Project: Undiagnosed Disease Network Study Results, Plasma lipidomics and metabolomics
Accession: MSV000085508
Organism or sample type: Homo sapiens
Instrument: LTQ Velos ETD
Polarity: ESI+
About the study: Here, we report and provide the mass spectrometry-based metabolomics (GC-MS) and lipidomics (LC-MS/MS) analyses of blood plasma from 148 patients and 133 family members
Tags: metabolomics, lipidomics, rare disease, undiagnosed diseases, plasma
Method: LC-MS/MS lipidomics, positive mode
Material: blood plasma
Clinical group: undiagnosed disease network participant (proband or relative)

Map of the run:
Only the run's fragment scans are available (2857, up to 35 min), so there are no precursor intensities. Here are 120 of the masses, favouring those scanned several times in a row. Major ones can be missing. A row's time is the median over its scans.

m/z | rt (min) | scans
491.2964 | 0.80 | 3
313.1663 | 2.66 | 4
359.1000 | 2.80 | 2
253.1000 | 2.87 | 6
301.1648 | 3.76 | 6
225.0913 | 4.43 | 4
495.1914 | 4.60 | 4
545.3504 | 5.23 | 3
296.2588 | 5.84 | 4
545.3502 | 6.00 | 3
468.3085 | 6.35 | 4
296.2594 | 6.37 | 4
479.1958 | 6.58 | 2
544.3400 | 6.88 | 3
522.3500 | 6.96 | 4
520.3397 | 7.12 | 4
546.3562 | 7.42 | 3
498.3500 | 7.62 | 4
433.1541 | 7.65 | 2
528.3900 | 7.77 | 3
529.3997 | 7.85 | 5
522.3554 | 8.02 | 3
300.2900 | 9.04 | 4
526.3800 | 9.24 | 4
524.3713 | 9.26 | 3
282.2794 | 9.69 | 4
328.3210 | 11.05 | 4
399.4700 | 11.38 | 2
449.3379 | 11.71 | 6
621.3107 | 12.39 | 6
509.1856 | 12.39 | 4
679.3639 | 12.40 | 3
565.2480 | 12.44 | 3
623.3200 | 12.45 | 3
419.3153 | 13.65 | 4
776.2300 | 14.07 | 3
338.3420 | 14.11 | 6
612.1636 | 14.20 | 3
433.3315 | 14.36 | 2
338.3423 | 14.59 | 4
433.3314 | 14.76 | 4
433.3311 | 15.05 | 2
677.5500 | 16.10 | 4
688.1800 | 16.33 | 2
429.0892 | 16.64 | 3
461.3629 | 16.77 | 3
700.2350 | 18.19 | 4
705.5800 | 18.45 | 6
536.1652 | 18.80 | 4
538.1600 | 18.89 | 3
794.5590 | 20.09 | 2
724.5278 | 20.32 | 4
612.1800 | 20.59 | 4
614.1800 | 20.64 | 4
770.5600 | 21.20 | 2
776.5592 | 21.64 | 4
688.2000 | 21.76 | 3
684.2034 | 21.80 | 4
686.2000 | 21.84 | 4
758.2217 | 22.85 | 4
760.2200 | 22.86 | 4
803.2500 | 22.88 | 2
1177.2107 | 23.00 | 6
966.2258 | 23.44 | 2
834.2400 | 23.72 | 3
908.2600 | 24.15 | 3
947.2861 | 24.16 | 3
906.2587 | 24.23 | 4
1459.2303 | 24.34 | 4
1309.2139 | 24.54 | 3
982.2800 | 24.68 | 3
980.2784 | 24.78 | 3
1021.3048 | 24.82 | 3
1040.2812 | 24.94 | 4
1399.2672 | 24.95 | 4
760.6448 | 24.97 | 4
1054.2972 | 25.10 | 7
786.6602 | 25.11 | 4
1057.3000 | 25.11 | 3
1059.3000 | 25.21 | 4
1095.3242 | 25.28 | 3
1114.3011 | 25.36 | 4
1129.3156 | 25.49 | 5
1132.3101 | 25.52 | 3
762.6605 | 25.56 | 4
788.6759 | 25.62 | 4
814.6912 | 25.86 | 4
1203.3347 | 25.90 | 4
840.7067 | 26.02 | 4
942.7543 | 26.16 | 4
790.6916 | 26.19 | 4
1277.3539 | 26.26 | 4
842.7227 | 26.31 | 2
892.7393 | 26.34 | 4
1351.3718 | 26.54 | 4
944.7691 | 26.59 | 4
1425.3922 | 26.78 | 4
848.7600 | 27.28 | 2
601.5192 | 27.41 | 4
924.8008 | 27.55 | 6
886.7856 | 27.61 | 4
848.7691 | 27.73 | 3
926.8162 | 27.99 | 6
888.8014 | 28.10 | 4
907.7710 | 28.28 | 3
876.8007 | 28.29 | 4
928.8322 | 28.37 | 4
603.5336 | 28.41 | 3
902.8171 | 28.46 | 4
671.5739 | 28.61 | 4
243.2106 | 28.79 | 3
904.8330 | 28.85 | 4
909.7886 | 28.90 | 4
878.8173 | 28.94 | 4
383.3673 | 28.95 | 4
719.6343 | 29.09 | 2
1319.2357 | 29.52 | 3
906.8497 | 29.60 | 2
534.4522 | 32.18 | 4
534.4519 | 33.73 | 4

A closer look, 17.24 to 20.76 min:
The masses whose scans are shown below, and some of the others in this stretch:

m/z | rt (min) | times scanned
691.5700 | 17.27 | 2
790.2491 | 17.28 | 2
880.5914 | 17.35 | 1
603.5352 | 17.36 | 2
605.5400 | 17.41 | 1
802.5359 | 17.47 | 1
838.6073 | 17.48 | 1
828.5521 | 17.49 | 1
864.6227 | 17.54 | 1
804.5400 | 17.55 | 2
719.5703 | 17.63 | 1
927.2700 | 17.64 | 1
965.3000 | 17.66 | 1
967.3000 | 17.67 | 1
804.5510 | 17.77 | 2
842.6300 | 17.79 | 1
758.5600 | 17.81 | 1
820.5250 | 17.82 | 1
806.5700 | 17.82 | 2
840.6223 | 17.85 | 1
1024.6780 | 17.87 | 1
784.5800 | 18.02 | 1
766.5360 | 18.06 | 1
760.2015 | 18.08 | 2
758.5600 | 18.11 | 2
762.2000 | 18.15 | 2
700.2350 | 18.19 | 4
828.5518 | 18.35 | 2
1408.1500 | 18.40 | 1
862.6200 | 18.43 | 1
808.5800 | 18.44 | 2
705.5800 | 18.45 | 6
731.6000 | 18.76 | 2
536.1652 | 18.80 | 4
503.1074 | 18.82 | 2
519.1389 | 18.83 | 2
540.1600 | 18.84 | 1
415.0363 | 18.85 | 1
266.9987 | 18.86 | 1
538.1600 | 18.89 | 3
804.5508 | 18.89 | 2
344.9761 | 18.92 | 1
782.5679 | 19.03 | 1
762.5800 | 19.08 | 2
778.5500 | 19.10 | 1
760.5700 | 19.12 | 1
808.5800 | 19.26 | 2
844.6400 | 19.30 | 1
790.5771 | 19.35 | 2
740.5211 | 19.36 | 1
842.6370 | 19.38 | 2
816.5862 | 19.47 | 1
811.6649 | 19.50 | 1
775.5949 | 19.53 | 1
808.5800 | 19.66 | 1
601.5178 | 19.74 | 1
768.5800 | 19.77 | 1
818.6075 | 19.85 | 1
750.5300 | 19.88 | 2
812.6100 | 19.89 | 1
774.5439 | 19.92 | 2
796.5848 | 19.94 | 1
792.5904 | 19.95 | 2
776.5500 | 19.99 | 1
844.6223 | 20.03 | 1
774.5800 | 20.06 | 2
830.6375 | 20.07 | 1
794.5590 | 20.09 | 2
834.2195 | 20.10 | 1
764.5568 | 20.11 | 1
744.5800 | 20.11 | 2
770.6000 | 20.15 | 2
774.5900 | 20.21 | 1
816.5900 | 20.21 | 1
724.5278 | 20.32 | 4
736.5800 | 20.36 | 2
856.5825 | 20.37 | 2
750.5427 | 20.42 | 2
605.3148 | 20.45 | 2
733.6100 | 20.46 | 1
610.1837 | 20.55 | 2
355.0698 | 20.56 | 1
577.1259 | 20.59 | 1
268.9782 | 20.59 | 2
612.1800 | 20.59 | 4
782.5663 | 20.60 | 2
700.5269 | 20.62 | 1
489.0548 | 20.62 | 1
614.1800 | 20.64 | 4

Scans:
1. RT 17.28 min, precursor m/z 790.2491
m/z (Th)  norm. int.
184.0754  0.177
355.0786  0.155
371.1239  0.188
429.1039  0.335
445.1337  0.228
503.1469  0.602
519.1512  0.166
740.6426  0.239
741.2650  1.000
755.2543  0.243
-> Likely siloxane background ion. A better scan would help confirm this.

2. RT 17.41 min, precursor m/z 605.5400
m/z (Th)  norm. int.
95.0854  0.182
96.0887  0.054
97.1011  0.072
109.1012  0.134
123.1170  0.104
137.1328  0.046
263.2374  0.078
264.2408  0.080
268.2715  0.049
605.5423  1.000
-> Small ions: 137.1328 C10H17+, 123.1170 C9H15+, 109.1012 C8H13+, 97.1011 C7H13+, 95.0854 C7H11+. No formula scored well. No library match.

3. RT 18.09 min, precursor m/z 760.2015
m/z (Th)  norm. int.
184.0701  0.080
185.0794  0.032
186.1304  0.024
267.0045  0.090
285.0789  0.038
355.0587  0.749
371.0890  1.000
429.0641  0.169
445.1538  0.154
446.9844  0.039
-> Likely siloxane background ion. A better scan would help confirm this.

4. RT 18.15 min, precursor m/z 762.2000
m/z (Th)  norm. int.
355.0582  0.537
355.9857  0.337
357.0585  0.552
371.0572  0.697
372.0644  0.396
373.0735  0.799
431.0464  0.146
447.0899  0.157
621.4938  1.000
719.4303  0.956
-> Likely siloxane background ion. A better scan would help confirm this.

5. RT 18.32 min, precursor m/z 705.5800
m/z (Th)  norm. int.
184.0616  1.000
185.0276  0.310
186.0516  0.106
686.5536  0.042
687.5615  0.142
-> Tentative composition C40H82O7P+. A better scan would help confirm this. Some main peaks are unassigned, so the spectrum may be mixed.

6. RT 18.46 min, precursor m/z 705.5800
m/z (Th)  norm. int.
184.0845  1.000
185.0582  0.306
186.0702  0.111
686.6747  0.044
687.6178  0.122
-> Tentative composition C40H82O7P+. A better scan would help confirm this.

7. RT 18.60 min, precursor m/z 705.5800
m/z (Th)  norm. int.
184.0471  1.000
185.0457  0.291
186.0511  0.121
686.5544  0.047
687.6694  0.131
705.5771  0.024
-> Tentative composition C40H82O7P+. A better scan would help confirm this. Some main peaks are unassigned, so the spectrum may be mixed.

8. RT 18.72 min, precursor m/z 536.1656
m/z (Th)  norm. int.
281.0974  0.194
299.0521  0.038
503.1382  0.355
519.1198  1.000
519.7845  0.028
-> Likely siloxane background ion. A better scan would help confirm this.

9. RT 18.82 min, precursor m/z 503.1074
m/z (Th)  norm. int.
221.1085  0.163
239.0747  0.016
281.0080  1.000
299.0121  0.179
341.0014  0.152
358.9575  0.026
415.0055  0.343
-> Likely siloxane background ion. A better scan would help confirm this.

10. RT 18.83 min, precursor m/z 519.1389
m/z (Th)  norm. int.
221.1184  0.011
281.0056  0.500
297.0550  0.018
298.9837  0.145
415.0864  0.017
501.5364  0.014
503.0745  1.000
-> Likely siloxane background ion. A better scan would help confirm this.

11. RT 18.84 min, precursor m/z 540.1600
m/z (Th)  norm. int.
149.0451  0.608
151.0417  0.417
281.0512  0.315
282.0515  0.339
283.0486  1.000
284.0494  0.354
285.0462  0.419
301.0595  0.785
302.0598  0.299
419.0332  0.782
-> No formula scored well. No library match.

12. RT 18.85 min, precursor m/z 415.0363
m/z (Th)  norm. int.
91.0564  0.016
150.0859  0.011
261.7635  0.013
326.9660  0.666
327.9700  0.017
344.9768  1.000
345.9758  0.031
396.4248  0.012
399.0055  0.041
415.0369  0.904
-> Likely inorganic or metal-containing ion.

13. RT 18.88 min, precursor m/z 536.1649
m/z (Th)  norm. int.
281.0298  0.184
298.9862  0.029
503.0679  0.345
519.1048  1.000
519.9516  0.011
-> Likely siloxane background ion. A better scan would help confirm this.

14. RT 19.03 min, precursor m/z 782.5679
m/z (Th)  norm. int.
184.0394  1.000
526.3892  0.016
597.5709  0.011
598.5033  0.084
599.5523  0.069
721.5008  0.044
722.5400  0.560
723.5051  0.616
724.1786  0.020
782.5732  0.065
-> A weak lead: PC 36:4, C44H80NO8P, [M+H]+. Some main peaks are unassigned, so the spectrum may be mixed.

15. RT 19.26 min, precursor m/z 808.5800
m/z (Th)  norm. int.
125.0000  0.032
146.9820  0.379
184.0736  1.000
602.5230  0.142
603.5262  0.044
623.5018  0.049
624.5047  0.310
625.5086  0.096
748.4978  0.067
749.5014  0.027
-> A weak lead: PC 38:5, C46H82NO8P, [M+H]+.
Peaks:
m/z 184.0736 C5H15NO4P+

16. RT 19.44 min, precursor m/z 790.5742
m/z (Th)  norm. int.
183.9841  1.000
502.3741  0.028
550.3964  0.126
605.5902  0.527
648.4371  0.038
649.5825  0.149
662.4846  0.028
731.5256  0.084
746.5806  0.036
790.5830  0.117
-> Tentative composition C46H81NO7P+. A better scan would help confirm this. Some main peaks are unassigned, so the spectrum may be mixed.

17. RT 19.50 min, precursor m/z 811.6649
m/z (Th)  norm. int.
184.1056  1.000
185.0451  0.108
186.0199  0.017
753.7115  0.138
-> Tentative composition C47H92N2O6P+. A better scan would help confirm this. Some main peaks are unassigned, so the spectrum may be mixed.

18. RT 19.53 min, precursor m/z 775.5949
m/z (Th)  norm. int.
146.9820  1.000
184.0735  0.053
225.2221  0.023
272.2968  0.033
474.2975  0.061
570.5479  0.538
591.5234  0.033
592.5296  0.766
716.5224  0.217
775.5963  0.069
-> Tentative composition C42H84N2O8P+. A better scan would help confirm this.
Peaks:
m/z 775.5963 C42H84N2O8P+ (precursor)
m/z 716.5224 C39H75NO8P+ (loss of C3H9N)
m/z 592.5296 C37H70NO4+
m/z 570.5479 C35H72NO4+
m/z 474.2975 C24H45NO6P+
m/z 184.0735 C5H15NO4P+

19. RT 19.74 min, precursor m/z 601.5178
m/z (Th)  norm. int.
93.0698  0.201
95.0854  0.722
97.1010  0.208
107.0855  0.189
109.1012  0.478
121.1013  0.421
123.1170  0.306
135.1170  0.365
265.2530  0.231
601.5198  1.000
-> Likely formula C39H70O5 ([M+H-H2O]+, ion C39H69O4+).
Peaks:
m/z 601.5198 C39H69O4+ (precursor)
m/z 265.2530 C18H33O+
m/z 135.1170 C10H15+
m/z 123.1170 C9H15+
m/z 121.1013 C9H13+
m/z 109.1012 C8H13+
m/z 107.0855 C8H11+
m/z 97.1010 C7H13+
m/z 95.0854 C7H11+
m/z 93.0698 C7H9+

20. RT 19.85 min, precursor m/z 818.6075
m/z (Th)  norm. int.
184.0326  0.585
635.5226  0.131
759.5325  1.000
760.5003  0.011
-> Tentative composition C48H85NO7P+. A better scan would help confirm this.
Peaks:
m/z 759.5325 C45H76O7P+ (loss of C3H9N)

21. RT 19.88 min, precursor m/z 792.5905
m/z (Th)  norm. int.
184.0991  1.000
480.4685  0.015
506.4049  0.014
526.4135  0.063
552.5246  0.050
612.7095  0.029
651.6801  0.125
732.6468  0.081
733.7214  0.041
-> Tentative composition C46H83NO7P+. Some main peaks are unassigned, so the spectrum may be mixed.

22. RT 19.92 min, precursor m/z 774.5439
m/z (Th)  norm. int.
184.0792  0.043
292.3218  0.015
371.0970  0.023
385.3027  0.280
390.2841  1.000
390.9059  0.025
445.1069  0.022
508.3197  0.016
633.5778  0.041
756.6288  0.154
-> The ion is C45H77NO7P+. A better scan would help confirm this.

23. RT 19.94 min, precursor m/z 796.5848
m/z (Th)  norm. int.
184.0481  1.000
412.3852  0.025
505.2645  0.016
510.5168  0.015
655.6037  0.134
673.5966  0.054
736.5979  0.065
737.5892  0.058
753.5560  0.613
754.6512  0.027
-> Tentative composition C45H83NO8P+. A better scan would help confirm this.

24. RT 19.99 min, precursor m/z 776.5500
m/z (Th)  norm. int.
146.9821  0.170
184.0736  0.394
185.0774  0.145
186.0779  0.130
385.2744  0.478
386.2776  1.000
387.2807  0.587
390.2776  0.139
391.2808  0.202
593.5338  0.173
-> Tentative composition C45H77NO7P+. The selected precursor is its M+2 isotope peak.

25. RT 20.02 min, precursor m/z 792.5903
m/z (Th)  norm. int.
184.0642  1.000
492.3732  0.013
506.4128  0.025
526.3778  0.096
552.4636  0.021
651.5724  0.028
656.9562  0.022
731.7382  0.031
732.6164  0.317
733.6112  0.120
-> Tentative composition C46H83NO7P+.

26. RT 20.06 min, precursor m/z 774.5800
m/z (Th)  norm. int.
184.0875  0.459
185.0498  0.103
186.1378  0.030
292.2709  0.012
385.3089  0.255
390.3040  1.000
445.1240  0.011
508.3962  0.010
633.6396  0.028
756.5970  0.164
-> Tentative composition C46H81NO6P+. A better scan would help confirm this.
Peaks:
m/z 385.3089 C26H41O2+
m/z 184.0875 C13H12O+•

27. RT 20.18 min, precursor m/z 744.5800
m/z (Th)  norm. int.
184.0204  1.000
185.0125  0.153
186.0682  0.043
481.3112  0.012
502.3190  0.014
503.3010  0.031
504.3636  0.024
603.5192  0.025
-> Tentative composition C42H81NO7P+. The selected precursor is its M+2 isotope peak.

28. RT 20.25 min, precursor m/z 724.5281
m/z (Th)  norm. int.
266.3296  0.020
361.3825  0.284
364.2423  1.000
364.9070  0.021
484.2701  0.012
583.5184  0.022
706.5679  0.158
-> Tentative composition C41H75NO7P+. A better scan would help confirm this.

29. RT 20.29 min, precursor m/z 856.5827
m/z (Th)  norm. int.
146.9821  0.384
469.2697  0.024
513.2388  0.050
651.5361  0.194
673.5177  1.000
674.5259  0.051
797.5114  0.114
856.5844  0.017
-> A weak lead: PC 40:6, C48H84NO8P, [M+Na]+.
Peaks:
m/z 856.5844 C48H84NNaO8P+ (precursor)
m/z 797.5114 C45H75NaO8P+ (loss of C3H9N)
m/z 651.5361 C43H71O4+
m/z 513.2388 C27H39NaO6P+
m/z 146.9821 C2H5NaO4P+

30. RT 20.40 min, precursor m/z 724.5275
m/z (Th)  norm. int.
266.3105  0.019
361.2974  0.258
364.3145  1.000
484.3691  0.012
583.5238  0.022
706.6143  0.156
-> The ion is C41H75NO7P+. Likely class: Glycerophospholipids. A better scan would help confirm this.
Peaks:
m/z 361.2974 C23H39NO2+•

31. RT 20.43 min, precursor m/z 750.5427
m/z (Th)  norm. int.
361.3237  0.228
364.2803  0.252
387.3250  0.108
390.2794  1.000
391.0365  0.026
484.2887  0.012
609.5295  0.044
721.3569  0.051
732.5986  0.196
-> Tentative composition C43H77NO7P+.
Peaks:
m/z 390.2794 C27H36NO+
m/z 387.3250 C26H43O2+

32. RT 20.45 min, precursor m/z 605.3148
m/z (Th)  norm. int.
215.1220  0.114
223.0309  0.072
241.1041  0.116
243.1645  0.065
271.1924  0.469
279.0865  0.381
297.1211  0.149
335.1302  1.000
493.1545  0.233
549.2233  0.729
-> The ion is C33H51O6P2+. A better scan would help confirm this.

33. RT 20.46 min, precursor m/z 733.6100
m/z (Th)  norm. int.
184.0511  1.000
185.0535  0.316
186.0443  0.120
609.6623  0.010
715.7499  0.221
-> Tentative composition C42H86O7P+.

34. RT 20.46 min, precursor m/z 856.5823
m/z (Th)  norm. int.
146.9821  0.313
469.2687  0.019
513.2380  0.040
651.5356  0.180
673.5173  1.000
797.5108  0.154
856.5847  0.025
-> A weak lead: PC 40:6, C48H84NO8P, [M+Na]+.
Peaks:
m/z 856.5847 C48H84NNaO8P+ (precursor)
m/z 797.5108 C45H75NaO8P+ (loss of C3H9N)
m/z 146.9821 C2H5NaO4P+

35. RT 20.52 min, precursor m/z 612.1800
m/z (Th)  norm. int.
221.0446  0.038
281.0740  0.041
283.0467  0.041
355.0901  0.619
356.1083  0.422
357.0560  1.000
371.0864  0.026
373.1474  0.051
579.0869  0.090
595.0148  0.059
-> Likely siloxane background ion. A better scan would help confirm this.

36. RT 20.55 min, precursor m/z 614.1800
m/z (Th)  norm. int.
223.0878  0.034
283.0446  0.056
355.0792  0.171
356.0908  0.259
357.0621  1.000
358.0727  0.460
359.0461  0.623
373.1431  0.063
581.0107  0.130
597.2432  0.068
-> Candidate ion formulas, none certain: C29H32N3O10S+ 0.08. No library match.

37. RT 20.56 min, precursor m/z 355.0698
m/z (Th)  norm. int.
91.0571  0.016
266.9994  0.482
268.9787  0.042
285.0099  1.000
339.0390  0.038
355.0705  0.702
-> Likely siloxane background ion.

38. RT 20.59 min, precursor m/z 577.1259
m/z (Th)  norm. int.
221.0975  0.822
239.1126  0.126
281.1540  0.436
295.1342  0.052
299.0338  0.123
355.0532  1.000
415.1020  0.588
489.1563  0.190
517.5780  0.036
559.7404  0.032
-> Likely siloxane background ion. A better scan would help confirm this.

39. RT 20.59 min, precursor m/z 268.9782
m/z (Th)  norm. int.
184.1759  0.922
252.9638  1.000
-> Likely inorganic or metal-containing ion. A better scan would help confirm this.

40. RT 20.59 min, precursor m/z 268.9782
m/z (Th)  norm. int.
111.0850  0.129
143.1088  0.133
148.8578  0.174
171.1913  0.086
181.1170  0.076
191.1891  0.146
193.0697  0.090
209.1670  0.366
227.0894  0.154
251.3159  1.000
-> Likely inorganic or metal-containing ion. A better scan would help confirm this.

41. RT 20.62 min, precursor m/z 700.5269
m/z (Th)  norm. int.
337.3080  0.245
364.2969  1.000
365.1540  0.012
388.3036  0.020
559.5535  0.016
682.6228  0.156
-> Tentative composition C39H75NO7P+. A better scan would help confirm this.
Peaks:
m/z 364.2969 C19H43NO3P+

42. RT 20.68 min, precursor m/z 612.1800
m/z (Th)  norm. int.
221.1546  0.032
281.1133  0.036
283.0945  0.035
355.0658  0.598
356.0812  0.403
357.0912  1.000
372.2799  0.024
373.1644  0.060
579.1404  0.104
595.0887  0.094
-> Likely siloxane background ion. A better scan would help confirm this.

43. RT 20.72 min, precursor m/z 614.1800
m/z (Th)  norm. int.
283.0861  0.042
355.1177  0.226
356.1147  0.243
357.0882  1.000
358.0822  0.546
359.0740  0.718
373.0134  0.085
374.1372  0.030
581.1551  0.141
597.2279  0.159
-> Candidate ion formulas, none certain: C29H32N3O10S+ 0.10. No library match.

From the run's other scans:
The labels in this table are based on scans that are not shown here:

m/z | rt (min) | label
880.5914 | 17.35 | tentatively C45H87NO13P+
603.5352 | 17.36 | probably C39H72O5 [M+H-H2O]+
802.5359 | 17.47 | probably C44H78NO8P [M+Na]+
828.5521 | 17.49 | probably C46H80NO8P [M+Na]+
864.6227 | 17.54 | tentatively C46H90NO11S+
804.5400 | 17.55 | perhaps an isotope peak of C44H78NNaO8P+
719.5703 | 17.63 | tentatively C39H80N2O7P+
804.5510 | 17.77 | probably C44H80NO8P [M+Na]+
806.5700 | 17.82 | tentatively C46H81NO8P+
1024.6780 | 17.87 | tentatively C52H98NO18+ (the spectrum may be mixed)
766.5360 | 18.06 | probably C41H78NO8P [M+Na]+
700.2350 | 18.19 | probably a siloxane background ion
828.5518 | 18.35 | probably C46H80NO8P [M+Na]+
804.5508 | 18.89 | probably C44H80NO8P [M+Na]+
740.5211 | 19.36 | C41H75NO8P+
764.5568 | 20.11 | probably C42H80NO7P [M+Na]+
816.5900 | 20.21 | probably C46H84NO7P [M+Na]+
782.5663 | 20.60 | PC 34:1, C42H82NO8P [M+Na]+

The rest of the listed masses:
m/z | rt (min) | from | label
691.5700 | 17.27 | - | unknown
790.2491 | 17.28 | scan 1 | probably a siloxane background ion
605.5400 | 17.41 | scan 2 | unknown
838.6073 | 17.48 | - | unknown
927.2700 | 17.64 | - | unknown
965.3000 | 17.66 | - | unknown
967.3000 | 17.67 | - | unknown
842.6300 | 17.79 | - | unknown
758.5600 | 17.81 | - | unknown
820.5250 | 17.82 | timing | probably [M+K]+ of the molecule that gives 804.5510 (C44H80NO8P)
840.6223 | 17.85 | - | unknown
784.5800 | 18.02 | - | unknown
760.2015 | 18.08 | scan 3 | probably a siloxane background ion
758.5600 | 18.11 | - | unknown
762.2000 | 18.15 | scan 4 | probably a siloxane background ion
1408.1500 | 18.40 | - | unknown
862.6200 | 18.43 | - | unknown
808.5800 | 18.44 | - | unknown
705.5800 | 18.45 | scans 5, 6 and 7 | tentatively C40H82O7P+ (the spectrum may be mixed)
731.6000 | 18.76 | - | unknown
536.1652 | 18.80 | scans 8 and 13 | probably a siloxane background ion
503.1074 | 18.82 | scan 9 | probably a siloxane background ion
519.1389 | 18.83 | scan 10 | probably a siloxane background ion
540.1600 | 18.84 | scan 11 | unknown
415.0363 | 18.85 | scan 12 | probably an inorganic or metal-containing ion
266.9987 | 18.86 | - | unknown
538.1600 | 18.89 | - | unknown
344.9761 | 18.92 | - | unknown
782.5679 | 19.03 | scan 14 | tentatively PC 36:4, C44H80NO8P [M+H]+ (the spectrum may be mixed)
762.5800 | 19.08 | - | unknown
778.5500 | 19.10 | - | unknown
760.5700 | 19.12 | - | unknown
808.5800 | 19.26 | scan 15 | tentatively PC 38:5, C46H82NO8P [M+H]+
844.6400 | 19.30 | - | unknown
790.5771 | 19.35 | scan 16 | tentatively C46H81NO7P+ (the spectrum may be mixed)
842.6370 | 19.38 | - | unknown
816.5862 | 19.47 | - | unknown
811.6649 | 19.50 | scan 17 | tentatively C47H92N2O6P+ (the spectrum may be mixed)
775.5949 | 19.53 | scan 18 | tentatively C42H84N2O8P+
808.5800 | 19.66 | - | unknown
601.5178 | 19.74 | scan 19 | probably C39H70O5 [M+H-H2O]+
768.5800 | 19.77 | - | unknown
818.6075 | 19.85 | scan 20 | tentatively C48H85NO7P+
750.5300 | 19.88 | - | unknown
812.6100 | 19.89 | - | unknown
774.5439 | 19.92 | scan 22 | probably C45H77NO7P+
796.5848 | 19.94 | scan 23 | tentatively C45H83NO8P+
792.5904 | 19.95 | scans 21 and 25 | tentatively C46H83NO7P+ (the spectrum may be mixed)
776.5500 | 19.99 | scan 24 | perhaps an isotope peak of C45H77NO7P+
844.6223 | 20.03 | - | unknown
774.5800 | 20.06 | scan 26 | tentatively C46H81NO6P+
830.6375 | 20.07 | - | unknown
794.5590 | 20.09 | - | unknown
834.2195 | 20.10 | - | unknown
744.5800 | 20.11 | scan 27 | perhaps an isotope peak of C42H81NO7P+
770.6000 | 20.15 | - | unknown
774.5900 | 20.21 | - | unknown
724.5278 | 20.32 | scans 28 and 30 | tentatively C41H75NO7P+
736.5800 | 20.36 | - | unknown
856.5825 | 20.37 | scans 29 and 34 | tentatively PC 40:6, C48H84NO8P [M+Na]+
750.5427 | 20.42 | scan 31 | tentatively C43H77NO7P+
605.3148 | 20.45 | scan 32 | probably C33H51O6P2+
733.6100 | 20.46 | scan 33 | tentatively C42H86O7P+
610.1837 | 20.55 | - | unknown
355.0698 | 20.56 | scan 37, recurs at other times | probably a siloxane background ion (perhaps background, or a peak's tail)
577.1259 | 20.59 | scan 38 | probably a siloxane background ion
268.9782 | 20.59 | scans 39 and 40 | probably an inorganic or metal-containing ion
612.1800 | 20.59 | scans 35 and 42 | probably a siloxane background ion
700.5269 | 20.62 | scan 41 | tentatively C39H75NO7P+
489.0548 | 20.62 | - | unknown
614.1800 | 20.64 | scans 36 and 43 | unknown

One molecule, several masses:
- At 17.77 min, 2 masses probably come from one molecule, C44H80NO8P: 804.5510 [M+Na]+ and 820.5250 [M+K]+.